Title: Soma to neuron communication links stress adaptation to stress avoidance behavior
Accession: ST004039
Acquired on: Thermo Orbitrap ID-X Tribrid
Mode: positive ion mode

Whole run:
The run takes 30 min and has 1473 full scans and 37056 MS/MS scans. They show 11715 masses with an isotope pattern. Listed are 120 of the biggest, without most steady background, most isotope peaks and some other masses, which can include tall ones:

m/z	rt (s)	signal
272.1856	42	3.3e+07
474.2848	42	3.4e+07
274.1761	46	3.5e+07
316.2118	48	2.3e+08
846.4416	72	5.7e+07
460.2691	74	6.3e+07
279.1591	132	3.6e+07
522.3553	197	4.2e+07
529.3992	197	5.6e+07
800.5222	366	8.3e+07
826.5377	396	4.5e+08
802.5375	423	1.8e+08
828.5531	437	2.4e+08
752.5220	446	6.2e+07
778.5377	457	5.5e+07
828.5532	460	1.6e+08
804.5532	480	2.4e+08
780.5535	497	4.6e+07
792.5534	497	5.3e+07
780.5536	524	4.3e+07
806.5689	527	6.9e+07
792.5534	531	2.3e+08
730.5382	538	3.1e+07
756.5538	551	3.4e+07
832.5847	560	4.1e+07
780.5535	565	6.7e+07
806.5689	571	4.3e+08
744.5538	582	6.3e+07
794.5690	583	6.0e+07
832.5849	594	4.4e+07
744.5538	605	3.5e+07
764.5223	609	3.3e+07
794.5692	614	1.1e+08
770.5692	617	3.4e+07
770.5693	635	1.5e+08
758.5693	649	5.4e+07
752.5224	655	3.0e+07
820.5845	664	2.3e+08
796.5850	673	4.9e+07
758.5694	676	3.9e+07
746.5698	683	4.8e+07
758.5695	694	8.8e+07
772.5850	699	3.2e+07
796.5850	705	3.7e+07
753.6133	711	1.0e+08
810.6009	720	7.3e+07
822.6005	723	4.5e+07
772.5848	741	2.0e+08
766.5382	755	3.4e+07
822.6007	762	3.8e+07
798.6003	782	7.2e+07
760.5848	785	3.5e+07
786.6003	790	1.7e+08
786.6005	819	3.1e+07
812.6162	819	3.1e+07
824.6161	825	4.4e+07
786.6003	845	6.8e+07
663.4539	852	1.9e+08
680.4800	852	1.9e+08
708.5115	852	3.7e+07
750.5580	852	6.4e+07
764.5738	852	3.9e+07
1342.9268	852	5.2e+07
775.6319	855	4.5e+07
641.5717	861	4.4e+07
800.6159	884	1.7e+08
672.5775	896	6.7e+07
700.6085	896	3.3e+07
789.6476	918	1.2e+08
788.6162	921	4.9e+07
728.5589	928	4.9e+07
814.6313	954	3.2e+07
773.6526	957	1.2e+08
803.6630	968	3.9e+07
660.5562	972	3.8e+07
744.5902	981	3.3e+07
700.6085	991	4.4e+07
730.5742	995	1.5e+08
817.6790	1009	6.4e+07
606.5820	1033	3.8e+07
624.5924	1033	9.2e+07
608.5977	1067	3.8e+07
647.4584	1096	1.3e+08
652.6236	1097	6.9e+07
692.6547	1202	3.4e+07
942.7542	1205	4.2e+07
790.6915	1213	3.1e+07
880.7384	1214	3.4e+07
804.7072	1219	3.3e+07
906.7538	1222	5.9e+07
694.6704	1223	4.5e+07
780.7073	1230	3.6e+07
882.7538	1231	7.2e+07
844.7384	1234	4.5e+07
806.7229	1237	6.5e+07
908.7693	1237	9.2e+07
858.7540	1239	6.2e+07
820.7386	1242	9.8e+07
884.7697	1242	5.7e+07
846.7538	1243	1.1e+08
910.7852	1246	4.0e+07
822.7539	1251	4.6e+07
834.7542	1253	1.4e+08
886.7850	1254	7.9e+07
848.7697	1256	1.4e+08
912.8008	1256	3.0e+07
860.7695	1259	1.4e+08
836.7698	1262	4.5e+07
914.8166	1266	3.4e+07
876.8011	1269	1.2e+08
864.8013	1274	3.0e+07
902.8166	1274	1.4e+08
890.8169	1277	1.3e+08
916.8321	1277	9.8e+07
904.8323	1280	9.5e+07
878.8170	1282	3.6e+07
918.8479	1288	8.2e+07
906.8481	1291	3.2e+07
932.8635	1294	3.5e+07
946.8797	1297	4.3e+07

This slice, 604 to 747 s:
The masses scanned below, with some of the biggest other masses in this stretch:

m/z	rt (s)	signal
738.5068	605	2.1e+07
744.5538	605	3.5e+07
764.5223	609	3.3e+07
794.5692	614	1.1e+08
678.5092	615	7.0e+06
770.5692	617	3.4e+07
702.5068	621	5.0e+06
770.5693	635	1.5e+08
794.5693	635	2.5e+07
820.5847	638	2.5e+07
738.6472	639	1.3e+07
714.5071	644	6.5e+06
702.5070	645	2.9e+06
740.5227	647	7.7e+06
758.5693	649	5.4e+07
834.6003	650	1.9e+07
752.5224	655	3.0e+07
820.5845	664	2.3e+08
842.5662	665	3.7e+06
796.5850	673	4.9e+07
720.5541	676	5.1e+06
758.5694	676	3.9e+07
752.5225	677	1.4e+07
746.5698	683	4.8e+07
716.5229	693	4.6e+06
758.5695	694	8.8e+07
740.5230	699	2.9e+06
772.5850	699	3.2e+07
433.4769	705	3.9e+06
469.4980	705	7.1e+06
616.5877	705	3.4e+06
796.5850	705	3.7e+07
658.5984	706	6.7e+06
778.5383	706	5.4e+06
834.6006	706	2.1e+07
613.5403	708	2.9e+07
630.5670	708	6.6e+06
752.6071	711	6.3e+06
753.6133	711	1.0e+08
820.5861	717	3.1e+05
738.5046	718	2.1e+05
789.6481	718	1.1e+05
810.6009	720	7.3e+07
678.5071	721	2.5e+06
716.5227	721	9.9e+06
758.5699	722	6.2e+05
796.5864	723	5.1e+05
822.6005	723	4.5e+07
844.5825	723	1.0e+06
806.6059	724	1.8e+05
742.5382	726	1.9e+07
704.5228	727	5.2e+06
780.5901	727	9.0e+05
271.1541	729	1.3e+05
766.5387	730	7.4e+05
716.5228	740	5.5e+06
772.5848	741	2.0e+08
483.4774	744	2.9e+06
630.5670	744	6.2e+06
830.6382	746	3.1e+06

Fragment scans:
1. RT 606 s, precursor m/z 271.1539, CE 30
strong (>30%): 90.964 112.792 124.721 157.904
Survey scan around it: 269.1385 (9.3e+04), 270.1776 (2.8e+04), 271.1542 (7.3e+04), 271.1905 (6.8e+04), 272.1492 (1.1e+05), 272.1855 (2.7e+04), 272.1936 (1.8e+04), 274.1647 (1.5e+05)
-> Ion formula C14H23O5+; adduct and structure open. This ion alone may not settle the call. Some main peaks are unassigned, so the spectrum may be mixed.

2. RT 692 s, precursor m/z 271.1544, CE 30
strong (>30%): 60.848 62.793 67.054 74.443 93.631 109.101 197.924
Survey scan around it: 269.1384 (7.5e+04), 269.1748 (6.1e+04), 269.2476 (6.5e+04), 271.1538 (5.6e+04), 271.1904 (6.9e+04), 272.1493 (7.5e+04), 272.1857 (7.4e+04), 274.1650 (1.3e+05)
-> Best ion formula, uncertain: C14H23O5+. This ion alone may not settle the call. Some main peaks are unassigned, so the spectrum may be mixed. The spectrum may be mixed.

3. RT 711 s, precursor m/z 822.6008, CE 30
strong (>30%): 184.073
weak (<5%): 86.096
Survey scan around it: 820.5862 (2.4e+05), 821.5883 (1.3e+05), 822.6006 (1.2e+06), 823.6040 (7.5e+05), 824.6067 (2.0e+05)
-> Best ion formula, uncertain: C47H85NO8P+.
Peaks:
  184.073 C5H15NO4P+

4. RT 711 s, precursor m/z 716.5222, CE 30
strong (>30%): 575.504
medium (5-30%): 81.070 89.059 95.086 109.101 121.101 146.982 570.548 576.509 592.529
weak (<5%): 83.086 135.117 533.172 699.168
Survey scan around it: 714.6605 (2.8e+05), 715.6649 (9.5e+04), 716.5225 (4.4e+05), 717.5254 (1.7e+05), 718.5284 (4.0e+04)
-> Ion C39H75NO8P+, likely [M+H]+ of C39H74NO8P; structure open. Likely class: Glycerophospholipids.
Peaks:
  592.529 C37H70NO4+
  575.504 C37H67O4+
  135.117 C10H15+
  121.101 C9H13+
  109.101 C8H13+
  95.086 C7H11+
  83.086 C6H11+
  81.070 C6H9+

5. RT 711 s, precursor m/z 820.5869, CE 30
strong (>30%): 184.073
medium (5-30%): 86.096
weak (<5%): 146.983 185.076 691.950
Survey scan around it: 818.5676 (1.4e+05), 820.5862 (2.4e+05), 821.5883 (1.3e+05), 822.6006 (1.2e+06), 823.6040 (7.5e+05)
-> Ion C47H83NO8P+, likely [M+H]+ of C47H82NO8P; structure open.
Peaks:
  184.073 C5H15NO4P+
  86.096 C5H12N+

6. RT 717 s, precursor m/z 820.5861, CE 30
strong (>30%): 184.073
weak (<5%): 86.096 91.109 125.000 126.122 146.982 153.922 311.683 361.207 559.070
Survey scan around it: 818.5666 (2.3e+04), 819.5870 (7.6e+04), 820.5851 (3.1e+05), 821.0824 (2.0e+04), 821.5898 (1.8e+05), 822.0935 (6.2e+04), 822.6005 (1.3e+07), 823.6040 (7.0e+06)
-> Ion C47H83NO8P+, likely [M+H]+ of C47H82NO8P; structure open.
Peaks:
  184.073 C5H15NO4P+
  86.096 C5H12N+

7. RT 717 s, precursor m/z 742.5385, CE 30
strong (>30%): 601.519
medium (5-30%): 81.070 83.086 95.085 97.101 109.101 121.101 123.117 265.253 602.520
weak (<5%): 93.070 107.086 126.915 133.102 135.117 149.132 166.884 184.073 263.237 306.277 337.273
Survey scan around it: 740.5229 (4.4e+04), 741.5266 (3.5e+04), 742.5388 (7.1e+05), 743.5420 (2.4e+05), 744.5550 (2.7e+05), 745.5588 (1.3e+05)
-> Fragments are those of a phosphatidylethanolamine. Mass fits PE 36:3, C41H76NO8P, as [M+H]+. Sum composition; the individual chains are not resolved.
Peaks:
  601.519 C39H69O4+
  265.253 C18H33O+
  263.237 C18H31O+
  135.117 C10H15+
  123.117 C9H15+
  121.101 C9H13+
  109.101 C8H13+
  97.101 C7H13+
  95.085 C7H11+
  83.086 C6H11+
  81.070 C6H9+

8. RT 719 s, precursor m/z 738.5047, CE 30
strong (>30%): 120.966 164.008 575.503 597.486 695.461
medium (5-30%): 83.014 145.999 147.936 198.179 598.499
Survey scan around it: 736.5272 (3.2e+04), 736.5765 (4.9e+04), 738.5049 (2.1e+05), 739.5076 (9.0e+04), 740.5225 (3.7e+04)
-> Appears at about the same time as scan 4, and the two masses fit one molecule, C39H74NO8P, as [M+H]+ there and [M+Na]+ here. The ion is then C39H74NNaO8P+.
Peaks:
  695.461 C37H69NaO8P+ (loss of C2H5N)
  575.503 C37H67O4+
  164.008 C2H8NNaO4P+
  145.999 C4H5NO3P+

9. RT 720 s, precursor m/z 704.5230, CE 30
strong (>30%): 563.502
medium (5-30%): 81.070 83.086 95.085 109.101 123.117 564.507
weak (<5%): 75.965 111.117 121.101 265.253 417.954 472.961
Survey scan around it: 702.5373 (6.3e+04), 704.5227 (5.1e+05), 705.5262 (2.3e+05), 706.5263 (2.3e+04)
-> phosphatidylethanolamine; PE 33:1; C38H74NO8P; [M+H]+.
Peaks:
  563.502 C36H67O4+
  123.117 C9H15+
  111.117 C8H15+
  109.101 C8H13+
  95.085 C7H11+
  83.086 C6H11+
  81.070 C6H9+

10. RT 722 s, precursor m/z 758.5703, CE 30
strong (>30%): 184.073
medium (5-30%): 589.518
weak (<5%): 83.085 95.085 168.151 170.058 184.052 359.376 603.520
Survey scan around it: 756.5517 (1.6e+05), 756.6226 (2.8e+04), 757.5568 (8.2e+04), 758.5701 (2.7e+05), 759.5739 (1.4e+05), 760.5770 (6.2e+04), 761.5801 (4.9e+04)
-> Level 3: PC 34:2 | C42H80NO8P | [M+H]+.
Peaks:
  589.518 C38H69O4+
  184.073 C5H15NO4P+

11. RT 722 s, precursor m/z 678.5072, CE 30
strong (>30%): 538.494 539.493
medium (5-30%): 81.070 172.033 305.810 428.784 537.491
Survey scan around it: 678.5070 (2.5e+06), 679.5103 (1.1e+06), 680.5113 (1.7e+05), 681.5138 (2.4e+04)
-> Ion formula C36H73NO8P+; adduct and structure open. Likely class: Glycerophospholipids.
Peaks:
  81.070 C6H9+

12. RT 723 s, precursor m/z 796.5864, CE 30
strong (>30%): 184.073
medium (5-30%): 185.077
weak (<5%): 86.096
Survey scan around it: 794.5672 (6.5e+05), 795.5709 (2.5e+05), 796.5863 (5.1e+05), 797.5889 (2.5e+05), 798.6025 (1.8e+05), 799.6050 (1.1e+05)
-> Ion formula C45H83NO8P+; adduct and structure open.
Peaks:
  184.073 C5H15NO4P+

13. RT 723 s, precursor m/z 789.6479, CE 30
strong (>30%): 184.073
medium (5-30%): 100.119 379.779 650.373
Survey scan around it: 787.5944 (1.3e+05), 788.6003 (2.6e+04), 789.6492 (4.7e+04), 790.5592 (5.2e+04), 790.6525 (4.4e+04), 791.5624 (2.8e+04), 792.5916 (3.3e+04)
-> Best ion formula, uncertain: C44H90N2O7P+. Likely class: Glycerophospholipids.
Peaks:
  184.073 C5H15NO4P+

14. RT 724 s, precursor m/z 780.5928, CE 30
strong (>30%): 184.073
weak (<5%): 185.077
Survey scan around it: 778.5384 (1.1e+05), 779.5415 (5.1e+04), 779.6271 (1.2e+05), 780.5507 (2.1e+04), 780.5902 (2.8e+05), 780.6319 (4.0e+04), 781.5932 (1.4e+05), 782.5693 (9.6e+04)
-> Ion formula C45H83NO7P+; adduct and structure open.
Peaks:
  184.073 C5H15NO4P+

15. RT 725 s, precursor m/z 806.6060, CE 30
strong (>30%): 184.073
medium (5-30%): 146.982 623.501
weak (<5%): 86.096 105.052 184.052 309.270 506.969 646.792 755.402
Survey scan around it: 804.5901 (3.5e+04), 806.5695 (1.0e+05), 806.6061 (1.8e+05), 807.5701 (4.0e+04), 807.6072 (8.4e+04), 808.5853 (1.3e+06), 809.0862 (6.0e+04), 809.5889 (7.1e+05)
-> Ion C47H85NO7P+, likely [M+H]+ of C47H84NO7P; structure open.
Peaks:
  184.073 C5H15NO4P+

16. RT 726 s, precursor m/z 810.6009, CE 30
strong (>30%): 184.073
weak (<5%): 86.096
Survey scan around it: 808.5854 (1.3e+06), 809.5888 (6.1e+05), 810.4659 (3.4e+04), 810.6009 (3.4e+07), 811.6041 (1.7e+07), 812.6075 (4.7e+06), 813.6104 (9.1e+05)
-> Ion C46H85NO8P+, likely [M+H]+ of C46H84NO8P; structure open.
Peaks:
  184.073 C5H15NO4P+

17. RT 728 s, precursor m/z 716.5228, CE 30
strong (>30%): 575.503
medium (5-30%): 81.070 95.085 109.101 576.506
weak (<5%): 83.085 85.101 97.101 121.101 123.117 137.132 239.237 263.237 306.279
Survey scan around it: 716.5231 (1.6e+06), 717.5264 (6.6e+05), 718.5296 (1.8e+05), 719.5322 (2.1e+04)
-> phosphatidylethanolamine; PE 34:2; C39H74NO8P; [M+H]+.
Peaks:
  575.503 C37H67O4+
  123.117 C9H15+
  109.101 C8H13+
  95.085 C7H11+
  81.070 C6H9+

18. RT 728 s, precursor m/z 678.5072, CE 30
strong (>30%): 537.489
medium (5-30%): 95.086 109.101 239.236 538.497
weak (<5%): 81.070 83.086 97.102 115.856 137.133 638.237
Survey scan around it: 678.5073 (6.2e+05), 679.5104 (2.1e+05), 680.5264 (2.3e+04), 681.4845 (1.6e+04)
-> PE 31:0, C36H72NO8P, [M+H]+; phosphatidylethanolamine by its class-specific fragments.
Peaks:
  239.236 C16H31O+
  109.101 C8H13+
  95.086 C7H11+
  81.070 C6H9+

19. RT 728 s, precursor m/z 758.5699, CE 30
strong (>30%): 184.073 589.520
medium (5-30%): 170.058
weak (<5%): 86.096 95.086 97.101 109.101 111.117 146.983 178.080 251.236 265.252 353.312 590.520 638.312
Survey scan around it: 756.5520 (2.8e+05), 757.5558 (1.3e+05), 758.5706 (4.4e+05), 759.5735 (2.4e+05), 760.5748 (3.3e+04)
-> Ion C42H81NO8P+, likely [M+H]+ of C42H80NO8P; structure open.
Peaks:
  184.073 C5H15NO4P+
  170.058 C4H13NO4P+
  97.101 C7H13+
Structure candidates for C42H80NO8P [M+H]+, most likely first:
  PE-NMe2(20:2(11Z,14Z)/15:0), CCCCCC=CCC=CCCCCCCCCCC(=O)OCC(COP(=O)(O)OCCN(C)C)OC(=O)CCCCCCCCCCCCCC, p=28%
  PE-NMe2(15:0/20:2(11Z,14Z)), CCCCCC=CCC=CCCCCCCCCCC(=O)OC(COC(=O)CCCCCCCCCCCCCC)COP(=O)(O)OCCN(C)C, p=24%
  not listed, p=48%

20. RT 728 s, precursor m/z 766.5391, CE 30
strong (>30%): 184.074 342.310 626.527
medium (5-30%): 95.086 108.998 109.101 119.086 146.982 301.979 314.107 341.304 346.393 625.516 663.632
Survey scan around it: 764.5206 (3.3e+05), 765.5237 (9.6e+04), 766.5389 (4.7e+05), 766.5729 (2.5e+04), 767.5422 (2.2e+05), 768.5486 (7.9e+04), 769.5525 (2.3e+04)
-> Ion formula C43H77NO8P+; adduct and structure open. Likely class: Glycerophospholipids.
Peaks:
  626.527 C37H73NO4P+
  341.304 C21H41O3+
  184.074 C5H15NO4P+
  119.086 C9H11+
  109.101 C8H13+
  95.086 C7H11+

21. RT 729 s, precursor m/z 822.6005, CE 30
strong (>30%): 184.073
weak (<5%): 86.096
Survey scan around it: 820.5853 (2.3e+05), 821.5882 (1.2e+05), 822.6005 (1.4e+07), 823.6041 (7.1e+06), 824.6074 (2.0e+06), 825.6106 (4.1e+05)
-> Best ion formula, uncertain: C47H85NO8P+.
Peaks:
  184.073 C5H15NO4P+

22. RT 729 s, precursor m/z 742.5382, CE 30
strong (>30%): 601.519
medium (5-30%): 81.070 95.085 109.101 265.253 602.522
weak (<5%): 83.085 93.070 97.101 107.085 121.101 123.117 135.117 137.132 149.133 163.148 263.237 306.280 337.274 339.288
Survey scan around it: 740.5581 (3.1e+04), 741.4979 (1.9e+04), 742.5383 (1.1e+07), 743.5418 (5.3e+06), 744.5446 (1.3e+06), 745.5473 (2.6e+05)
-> [M+H]+ of PE 36:3, C41H76NO8P (rule-based lipid annotation).
Peaks:
  601.519 C39H69O4+
  265.253 C18H33O+
  263.237 C18H31O+
  123.117 C9H15+
  121.101 C9H13+
  109.101 C8H13+
  97.101 C7H13+
  95.085 C7H11+
  83.085 C6H11+
  81.070 C6H9+

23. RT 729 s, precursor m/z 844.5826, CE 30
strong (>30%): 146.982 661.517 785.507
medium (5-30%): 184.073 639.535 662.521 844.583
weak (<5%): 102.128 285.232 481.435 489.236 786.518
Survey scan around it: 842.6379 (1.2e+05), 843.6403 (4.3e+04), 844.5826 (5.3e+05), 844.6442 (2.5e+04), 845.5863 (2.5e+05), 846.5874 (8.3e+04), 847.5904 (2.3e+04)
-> Ion C47H84NNaO8P+, likely [M+Na]+ of C47H84NO8P; structure open.
Peaks:
  844.583 C47H84NNaO8P+ (precursor)
  785.507 C44H75NaO8P+ (loss of C3H9N)
  639.535 C42H71O4+
  489.236 C25H39NaO6P+
  146.982 C2H5NaO4P+

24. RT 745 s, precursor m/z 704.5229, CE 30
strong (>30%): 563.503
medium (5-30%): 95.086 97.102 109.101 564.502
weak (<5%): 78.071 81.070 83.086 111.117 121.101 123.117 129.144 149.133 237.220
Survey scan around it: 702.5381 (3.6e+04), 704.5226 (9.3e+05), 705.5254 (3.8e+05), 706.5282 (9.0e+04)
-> Level 3: PE 33:1 | C38H74NO8P | [M+H]+. Sum composition; the individual chains are not resolved.
Peaks:
  563.503 C36H67O4+
  109.101 C8H13+
  97.102 C7H13+
  95.086 C7H11+
  81.070 C6H9+

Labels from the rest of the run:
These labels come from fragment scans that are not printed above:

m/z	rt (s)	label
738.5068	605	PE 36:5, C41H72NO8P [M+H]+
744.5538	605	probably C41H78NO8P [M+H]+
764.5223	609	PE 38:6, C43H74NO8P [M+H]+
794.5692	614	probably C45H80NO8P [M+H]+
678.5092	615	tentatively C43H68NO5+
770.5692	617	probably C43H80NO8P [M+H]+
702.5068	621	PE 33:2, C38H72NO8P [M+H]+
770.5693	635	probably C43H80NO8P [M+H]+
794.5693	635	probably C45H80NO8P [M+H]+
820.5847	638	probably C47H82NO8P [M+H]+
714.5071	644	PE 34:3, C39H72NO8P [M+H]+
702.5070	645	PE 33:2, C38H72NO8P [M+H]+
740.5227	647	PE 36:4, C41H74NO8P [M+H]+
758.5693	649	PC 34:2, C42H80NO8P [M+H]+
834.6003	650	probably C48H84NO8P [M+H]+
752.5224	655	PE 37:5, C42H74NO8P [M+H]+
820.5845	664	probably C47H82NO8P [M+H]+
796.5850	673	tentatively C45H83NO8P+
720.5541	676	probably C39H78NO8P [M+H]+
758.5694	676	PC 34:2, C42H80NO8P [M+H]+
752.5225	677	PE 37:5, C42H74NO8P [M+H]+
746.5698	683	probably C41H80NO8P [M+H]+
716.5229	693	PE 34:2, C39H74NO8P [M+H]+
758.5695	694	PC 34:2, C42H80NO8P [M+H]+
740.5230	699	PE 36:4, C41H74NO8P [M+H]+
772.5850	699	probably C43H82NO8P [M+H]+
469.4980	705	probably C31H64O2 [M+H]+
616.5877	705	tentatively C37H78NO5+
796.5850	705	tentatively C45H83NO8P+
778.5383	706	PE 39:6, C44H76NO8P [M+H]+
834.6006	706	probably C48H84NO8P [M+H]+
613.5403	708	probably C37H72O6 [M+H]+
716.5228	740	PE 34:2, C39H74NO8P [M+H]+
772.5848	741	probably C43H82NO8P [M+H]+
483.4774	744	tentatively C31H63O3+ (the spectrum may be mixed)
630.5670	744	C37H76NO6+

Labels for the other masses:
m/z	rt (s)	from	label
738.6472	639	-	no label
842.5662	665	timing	probably [M+Na]+ of the molecule that gives 820.5845 (C47H82NO8P)
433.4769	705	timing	probably [M+H-2H2O]+ of the molecule that gives 469.4980 (C31H64O2)
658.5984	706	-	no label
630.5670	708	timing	probably [M+NH4]+ of the molecule that gives 613.5403 (C37H72O6)
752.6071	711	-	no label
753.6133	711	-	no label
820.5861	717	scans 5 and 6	probably C47H82NO8P [M+H]+
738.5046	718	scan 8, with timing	probably [M+Na]+ of the molecule that gives 716.5227 (PE 34:2)
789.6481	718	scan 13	tentatively C44H90N2O7P+
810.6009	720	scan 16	probably C46H84NO8P [M+H]+
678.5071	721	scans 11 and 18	PE 31:0, C36H72NO8P [M+H]+
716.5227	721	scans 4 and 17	PE 34:2, C39H74NO8P [M+H]+
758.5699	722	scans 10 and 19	PC 34:2, C42H80NO8P [M+H]+
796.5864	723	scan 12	C45H83NO8P+
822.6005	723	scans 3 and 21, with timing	probably [M+H]+ of the molecule that gives 844.5825 (C47H84NO8P)
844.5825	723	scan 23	probably C47H84NO8P [M+Na]+
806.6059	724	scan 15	probably C47H84NO7P [M+H]+
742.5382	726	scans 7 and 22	PE 36:3, C41H76NO8P [M+H]+
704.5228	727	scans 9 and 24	PE 33:1, C38H74NO8P [M+H]+
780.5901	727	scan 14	C45H83NO7P+
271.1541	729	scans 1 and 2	probably C14H23O5+ (the spectrum may be mixed)
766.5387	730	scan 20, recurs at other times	C43H77NO8P+ (perhaps background, or a peak's tail)
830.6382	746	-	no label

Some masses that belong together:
- At 664 s, 2 masses probably come from one molecule, C47H82NO8P: 820.5845 [M+H]+ and 842.5662 [M+Na]+.
- At 705 s, 2 masses probably come from one molecule, C31H64O2: 469.4980 [M+H]+ and 433.4769 [M+H-2H2O]+.
- At 708 s, 2 masses probably come from one molecule, C37H72O6: 613.5403 [M+H]+ and 630.5670 [M+NH4]+.
- At 721 s, 2 masses probably come from one molecule, PE 34:2 (C39H74NO8P): 716.5227 [M+H]+ and 738.5046 [M+Na]+.
- At 723 s, 2 masses probably come from one molecule, C47H84NO8P: 844.5825 [M+Na]+ and 822.6005 [M+H]+.